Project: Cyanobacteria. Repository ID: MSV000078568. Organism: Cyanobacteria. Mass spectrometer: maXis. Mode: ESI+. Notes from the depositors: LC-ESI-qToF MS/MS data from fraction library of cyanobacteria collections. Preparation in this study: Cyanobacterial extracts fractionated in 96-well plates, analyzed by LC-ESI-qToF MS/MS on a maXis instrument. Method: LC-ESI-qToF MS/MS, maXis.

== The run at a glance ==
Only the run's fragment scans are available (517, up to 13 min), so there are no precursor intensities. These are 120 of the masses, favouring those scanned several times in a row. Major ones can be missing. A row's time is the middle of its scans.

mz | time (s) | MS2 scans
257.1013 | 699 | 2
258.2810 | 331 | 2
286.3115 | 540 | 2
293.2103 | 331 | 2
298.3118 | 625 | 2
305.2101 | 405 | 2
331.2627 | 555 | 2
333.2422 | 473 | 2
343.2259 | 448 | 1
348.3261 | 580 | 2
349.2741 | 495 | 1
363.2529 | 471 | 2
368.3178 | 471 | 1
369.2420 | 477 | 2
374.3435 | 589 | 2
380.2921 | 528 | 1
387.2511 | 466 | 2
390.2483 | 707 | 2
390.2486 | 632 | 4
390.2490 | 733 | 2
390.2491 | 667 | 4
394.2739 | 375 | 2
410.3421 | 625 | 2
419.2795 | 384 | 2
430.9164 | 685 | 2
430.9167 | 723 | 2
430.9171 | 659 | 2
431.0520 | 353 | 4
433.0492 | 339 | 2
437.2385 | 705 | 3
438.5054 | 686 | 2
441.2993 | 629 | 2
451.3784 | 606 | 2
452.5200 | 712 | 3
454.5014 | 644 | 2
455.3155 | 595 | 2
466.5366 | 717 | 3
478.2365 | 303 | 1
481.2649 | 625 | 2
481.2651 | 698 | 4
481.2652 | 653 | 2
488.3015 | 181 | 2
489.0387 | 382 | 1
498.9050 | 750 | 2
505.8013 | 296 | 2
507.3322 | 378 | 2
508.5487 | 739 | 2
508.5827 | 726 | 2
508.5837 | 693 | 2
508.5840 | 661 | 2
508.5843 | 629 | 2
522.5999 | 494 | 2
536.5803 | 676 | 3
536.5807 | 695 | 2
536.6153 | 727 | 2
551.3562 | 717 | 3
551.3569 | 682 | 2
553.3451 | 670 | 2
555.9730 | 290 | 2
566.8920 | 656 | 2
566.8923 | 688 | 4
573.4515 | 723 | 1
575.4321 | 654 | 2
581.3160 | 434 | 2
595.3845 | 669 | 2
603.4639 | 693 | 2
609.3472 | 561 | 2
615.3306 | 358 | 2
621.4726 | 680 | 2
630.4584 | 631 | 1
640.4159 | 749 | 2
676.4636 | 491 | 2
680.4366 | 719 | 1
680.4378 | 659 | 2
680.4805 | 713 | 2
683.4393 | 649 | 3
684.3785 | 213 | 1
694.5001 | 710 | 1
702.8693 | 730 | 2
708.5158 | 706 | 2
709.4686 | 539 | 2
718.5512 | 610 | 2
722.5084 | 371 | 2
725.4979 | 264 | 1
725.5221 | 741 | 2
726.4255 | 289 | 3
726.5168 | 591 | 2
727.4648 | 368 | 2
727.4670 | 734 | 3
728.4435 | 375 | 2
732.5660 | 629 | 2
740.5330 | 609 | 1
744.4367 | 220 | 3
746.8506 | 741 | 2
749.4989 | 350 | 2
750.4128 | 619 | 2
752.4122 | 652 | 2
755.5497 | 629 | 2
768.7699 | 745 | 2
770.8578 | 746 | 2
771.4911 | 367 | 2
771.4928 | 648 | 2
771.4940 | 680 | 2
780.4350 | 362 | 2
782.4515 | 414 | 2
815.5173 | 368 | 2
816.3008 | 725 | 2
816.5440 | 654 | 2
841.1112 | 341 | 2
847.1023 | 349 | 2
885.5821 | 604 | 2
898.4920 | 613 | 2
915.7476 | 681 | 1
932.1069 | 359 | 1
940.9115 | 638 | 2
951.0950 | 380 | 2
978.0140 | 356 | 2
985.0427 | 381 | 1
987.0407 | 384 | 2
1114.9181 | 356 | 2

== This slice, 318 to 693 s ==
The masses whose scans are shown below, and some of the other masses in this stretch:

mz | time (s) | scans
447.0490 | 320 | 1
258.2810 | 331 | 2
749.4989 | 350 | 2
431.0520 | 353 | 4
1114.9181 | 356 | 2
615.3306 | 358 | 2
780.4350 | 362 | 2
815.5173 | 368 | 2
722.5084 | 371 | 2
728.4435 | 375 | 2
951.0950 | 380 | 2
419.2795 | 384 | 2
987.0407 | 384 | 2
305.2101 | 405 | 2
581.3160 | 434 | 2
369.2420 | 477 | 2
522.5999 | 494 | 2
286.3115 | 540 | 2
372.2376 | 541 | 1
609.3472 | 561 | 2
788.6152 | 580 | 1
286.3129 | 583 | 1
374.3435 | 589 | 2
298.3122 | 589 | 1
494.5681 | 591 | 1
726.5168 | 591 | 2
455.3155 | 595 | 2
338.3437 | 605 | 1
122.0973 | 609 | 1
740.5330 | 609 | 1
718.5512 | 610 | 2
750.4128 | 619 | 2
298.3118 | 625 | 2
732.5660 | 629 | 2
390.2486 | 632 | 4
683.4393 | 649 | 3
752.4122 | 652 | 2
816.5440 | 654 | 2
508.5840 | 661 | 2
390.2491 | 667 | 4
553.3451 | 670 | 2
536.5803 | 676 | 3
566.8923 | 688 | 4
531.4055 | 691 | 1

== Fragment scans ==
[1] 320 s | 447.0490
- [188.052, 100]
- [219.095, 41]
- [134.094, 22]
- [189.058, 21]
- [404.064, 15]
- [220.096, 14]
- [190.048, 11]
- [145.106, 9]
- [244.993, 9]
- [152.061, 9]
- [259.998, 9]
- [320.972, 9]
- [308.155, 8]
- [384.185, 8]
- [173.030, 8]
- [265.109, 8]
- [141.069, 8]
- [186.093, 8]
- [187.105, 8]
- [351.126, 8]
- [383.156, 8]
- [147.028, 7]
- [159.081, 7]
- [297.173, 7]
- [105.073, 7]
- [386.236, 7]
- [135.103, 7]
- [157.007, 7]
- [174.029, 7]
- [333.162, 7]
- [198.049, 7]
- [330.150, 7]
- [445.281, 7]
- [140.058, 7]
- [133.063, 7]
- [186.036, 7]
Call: Best ion formula, uncertain: C19H22Cl3N2O2S+. Confidence 0.58.
Annotated peaks:
105.073 C5H13S+
133.063 C9H9O+
141.069 C11H9+
145.106 C8H17S+
159.081 C11H11O+
188.052 C11H10NS+
259.998 C8H13Cl3NO2+
265.109 C14H18ClN2O+
Possible structures for C19H21Cl3N2O2S [M+H]+ (probability):
4-O-Demethylbarbamide, CC(CC(=O)CC(=O)N(C)C(Cc1ccccc1)c1nccs1)C(Cl)(Cl)Cl (0.20)
CC(CC(O)=CC(=O)N(C)C(Cc1ccccc1)c1nccs1)C(Cl)(Cl)Cl (in silico) (0.04)
something else (0.76)

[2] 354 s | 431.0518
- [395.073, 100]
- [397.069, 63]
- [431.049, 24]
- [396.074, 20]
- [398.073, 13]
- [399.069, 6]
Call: Best ion formula, uncertain: C17H23Cl3N2NaOS+. This ion alone may not settle the call. Confidence 0.59.
Annotated peaks:
395.073 C17H22Cl2N2NaOS+ loss of HCl
431.049 C17H23Cl3N2NaOS+ precursor

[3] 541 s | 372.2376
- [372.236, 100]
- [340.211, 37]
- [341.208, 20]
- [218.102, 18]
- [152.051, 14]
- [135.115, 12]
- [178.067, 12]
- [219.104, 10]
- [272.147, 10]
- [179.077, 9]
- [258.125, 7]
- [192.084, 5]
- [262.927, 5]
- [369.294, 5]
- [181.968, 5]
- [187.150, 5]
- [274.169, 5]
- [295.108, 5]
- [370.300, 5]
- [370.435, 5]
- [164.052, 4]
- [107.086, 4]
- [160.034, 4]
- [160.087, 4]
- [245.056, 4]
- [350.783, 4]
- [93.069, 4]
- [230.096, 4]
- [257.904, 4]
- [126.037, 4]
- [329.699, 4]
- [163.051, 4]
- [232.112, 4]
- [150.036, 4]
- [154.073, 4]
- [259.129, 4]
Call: Best ion formula, uncertain: C23H34NOS+. Confidence 0.58.
Annotated peaks:
93.069 C7H9+
107.086 C8H11+
126.037 C6H8NS+
135.115 C10H15+
150.036 C8H8NS+
152.051 C8H10NS+
164.052 C9H10NS+
178.067 C10H12NS+
192.084 C11H14NS+
218.102 C13H16NS+
272.147 C17H22NS+
340.211 C22H30NS+ loss of CH4O
372.236 C23H34NOS+ precursor
Possible structures for C23H33NOS [M+H]+ (probability):
C=CCC(CCC(C)=CC=CCCC=Cc1csc(C2CC2C)n1)OC (0.37)
C=CCC(CCC(C)=CC=CCCC=Cc1nc(C2CC2C)cs1)OC (0.07)
something else (0.56)

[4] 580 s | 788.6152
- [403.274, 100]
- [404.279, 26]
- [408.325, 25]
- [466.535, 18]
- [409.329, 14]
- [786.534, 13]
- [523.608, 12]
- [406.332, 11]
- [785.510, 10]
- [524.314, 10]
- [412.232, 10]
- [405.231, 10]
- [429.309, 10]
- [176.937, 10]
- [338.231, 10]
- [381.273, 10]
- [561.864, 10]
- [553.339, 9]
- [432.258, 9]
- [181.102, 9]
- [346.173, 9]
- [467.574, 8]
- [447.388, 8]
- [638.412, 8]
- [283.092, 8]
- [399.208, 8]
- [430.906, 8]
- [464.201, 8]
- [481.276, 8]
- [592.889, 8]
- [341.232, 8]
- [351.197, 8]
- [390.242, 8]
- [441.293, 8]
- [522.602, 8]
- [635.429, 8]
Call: Tentatively the lipid PC 36:1 (C44H86NO8P, [M+H]+). Confidence 0.58.
Annotated peaks:
181.102 C14H13+
283.092 C10H20O7P+
338.231 C19H32NO4+
341.232 C19H33O5+
406.332 C25H44NO3+
409.329 C25H45O4+
441.293 C21H46O7P+
466.535 C32H68N+
522.602 C36H76N+

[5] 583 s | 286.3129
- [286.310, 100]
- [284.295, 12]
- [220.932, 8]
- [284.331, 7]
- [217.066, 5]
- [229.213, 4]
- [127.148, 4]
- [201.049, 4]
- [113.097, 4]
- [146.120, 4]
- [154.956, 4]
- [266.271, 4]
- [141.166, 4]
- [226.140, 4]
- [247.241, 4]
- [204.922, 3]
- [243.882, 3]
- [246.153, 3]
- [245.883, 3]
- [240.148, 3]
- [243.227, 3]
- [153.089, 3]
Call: Best ion formula, uncertain: C18H40NO+. A better scan would help confirm this.

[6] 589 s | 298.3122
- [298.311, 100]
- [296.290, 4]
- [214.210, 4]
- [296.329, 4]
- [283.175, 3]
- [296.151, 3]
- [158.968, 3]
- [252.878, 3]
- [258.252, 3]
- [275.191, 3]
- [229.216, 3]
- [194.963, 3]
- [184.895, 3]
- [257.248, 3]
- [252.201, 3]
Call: Best ion formula, uncertain: C19H40NO+. A better scan would help confirm this.

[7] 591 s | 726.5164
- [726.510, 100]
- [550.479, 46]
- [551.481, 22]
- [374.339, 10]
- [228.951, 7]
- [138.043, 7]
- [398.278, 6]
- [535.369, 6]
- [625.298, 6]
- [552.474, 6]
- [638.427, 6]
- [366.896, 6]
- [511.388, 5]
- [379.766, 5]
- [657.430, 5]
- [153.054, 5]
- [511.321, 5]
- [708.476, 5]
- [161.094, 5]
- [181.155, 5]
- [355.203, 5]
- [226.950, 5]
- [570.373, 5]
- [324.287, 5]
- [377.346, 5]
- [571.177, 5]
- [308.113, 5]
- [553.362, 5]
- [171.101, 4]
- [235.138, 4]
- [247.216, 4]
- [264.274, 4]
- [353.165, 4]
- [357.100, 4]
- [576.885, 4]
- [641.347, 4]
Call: Ion C38H73NNaO10+, likely [M+Na]+ of C38H73NO10; structure open. Confidence 0.80. Likely class: Sphingolipids. This ion alone may not settle the call.
Annotated peaks:
153.054 C8H9O3+
181.155 C10H22NaO+
511.321 C26H48NaO8+
511.388 C26H55O9+
550.479 C32H65NNaO4+
638.427 C33H61NNaO9+ loss of C5H12O
726.510 C38H73NNaO10+ precursor

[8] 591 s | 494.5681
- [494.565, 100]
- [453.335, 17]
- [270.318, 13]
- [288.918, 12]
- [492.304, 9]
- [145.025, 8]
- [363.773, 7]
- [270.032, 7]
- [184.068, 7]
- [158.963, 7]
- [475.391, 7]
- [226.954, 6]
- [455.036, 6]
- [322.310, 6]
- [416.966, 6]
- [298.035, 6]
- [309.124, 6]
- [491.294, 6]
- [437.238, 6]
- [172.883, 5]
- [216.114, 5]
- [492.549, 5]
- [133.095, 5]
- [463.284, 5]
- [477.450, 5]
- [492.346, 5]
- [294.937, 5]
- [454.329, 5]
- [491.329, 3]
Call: Best ion formula, uncertain: C34H72N+. A better scan would help confirm this.

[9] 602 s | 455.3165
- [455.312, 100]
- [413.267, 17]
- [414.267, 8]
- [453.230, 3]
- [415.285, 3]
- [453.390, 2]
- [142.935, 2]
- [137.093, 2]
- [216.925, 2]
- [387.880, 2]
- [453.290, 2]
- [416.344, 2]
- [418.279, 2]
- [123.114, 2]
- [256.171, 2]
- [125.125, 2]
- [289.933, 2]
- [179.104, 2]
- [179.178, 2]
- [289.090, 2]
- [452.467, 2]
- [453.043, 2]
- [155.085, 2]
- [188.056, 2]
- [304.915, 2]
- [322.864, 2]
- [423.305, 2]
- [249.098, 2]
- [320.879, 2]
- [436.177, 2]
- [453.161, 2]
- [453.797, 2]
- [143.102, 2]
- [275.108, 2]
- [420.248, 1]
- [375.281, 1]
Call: Best ion formula, uncertain: C29H43O4+. This ion alone may not settle the call.

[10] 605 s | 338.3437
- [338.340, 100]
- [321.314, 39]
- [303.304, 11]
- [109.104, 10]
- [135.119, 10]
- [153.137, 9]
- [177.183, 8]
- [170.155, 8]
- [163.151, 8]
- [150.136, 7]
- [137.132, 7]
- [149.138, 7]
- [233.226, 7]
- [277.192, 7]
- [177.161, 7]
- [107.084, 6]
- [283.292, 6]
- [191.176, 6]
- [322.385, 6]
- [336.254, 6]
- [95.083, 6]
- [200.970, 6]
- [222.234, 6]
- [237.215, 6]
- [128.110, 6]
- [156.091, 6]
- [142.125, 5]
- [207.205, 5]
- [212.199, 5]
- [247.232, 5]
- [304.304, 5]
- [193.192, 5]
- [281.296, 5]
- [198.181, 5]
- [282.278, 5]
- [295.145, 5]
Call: Tentatively the lipid FA 22:1 amide (C22H43NO, [M+H]+).

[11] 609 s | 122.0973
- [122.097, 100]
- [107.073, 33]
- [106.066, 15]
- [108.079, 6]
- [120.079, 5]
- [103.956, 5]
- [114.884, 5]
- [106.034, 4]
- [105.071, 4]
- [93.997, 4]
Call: [M+H]+ of C8H11N; a weak lead is N,N-Dimethylaniline, CN(C)c1ccccc1 or something close to it. Confidence 0.57.
Annotated peaks:
105.071 C8H9+ loss of NH3
106.066 C7H8N+ loss of CH4
108.079 C7H10N+ loss of CH2
122.097 C8H12N+ precursor
Possible structures for C8H11N [M+H]+ (probability):
N,N-Dimethylaniline, CN(C)c1ccccc1 (0.28)
2,4,6-Trimethylpyridine, Cc1cc(C)nc(C)c1 (0.05)
something else (0.67)

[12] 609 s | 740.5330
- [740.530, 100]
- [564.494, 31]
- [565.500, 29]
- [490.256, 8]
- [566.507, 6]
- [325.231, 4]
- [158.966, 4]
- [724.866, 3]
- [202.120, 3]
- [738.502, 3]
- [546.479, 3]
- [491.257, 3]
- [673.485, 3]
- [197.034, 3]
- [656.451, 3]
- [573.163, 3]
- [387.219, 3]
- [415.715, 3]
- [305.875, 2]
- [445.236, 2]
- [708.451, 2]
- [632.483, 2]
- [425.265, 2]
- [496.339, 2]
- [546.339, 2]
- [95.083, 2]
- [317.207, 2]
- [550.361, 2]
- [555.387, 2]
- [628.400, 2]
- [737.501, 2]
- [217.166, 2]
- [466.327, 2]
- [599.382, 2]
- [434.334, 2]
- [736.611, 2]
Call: [M+Na]+ of C39H75NO10; a weak lead is CCCCCCCCCCCCCCCC(O)C(COC1OC(C(=O)O)C(O)C(O)C1O)NC(=O)C(O)CCCCCCCCCCCCC or something close to it. This ion alone may not settle the call. Confidence 0.70.
Annotated peaks:
202.120 C11H17NNaO+
445.236 C20H38NaO9+
564.494 C33H67NNaO4+
599.382 C30H56NaO10+
628.400 C31H59NNaO10+
740.530 C39H75NNaO10+ precursor

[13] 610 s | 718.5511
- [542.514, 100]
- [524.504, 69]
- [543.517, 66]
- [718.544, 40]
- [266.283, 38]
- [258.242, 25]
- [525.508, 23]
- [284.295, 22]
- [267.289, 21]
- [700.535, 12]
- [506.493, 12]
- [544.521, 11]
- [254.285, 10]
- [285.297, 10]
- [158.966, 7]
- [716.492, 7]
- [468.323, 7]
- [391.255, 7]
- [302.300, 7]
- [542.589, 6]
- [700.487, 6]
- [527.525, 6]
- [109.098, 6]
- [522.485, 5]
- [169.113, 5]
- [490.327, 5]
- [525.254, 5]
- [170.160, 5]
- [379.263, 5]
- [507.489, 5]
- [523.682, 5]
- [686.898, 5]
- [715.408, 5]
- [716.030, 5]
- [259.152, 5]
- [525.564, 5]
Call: Elutes with scan 12, and together they fit one molecule, C39H75NO10, as [M+Na]+ there and [M+H]+ here. Likely CCCCCCCCCCCCCCCC(O)C(COC1OC(C(=O)O)C(O)C(O)C1O)NC(=O)C(O)CCCCCCCCCCCCC or a close isomer (C39H75NO10, [M+H]+). Confidence 0.72. Likely class: Sphingolipids.
Annotated peaks:
254.285 C17H36N+
258.242 C15H32NO2+
259.152 C13H23O5+
266.283 C18H36N+
284.295 C18H38NO+
379.263 C26H35O2+
506.493 C33H64NO2+
507.489 C37H63+
522.485 C33H64NO3+
524.504 C33H66NO3+
525.564 C35H73O2+
542.514 C33H68NO4+
543.517 C37H67O2+
700.535 C39H74NO9+ loss of H2O
718.544 C39H76NO10+ precursor

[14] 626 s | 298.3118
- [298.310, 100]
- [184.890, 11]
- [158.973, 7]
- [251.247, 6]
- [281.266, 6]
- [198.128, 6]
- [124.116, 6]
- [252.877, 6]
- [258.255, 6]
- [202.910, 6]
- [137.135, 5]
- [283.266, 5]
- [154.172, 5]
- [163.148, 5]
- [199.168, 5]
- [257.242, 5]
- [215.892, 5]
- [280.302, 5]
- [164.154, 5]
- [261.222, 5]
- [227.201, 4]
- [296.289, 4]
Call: Best ion formula, uncertain: C19H40NO+. A better scan would help confirm this.

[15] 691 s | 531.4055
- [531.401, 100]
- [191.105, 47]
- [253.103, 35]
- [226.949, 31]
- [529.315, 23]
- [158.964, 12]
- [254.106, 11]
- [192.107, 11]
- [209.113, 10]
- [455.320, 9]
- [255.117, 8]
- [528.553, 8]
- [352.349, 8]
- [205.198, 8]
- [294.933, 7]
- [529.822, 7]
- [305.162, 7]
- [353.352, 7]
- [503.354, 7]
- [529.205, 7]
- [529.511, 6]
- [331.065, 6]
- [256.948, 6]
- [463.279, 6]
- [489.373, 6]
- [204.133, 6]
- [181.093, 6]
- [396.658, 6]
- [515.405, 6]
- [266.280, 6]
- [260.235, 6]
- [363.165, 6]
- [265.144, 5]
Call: Best ion formula, uncertain: C33H55O5+.

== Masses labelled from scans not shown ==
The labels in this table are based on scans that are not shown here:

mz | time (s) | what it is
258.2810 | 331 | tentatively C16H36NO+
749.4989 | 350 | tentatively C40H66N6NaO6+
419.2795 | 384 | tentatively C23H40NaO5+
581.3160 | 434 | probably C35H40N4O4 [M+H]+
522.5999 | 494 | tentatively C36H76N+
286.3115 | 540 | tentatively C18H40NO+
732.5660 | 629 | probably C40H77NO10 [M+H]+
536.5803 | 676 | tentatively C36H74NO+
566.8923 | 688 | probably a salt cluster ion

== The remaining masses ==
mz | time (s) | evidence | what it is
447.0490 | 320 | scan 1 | tentatively C19H22Cl3N2O2S+
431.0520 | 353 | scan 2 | tentatively C17H23Cl3N2NaOS+
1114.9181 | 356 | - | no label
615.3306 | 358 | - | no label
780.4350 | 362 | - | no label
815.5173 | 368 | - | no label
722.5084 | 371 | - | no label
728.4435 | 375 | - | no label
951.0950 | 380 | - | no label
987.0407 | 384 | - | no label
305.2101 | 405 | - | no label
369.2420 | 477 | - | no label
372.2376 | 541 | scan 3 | tentatively C23H34NOS+
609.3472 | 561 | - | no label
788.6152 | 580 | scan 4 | tentatively PC 36:1, C44H86NO8P [M+H]+
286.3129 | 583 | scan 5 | tentatively C18H40NO+
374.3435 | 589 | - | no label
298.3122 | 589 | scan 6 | tentatively C19H40NO+
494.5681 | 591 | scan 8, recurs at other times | tentatively C34H72N+ (perhaps background, or a peak's tail)
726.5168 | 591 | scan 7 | probably C38H73NO10 [M+Na]+
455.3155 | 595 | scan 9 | tentatively C29H43O4+
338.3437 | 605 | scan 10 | tentatively FA 22:1 amide, C22H43NO [M+H]+, usually a lab contaminant
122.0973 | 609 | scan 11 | tentatively N,N-Dimethylaniline or an isomer, C8H11N [M+H]+, usually a lab contaminant
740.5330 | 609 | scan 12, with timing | probably [M+Na]+ of the molecule that gives 718.5512 (C39H75NO10)
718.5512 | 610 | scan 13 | likely CCCCCCCCCCCCCCCC(O)C(COC1OC(C(=O)O)C(O)C(O)C1O)NC(=O)C(O)CCCCCCCCCCCCC or an isomer, C39H75NO10 [M+H]+
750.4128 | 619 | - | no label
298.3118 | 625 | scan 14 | tentatively C19H40NO+
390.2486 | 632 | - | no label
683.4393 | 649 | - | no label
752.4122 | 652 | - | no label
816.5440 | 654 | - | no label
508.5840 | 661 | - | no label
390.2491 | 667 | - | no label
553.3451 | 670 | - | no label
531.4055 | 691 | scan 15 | tentatively C33H55O5+

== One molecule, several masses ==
- At 610 s, 2 masses probably come from one molecule, likely CCCCCCCCCCCCCCCC(O)C(COC1OC(C(=O)O)C(O)C(O)C1O)NC(=O)C(O)CCCCCCCCCCCCC or an isomer (C39H75NO10): 718.5512 [M+H]+ and 740.5330 [M+Na]+.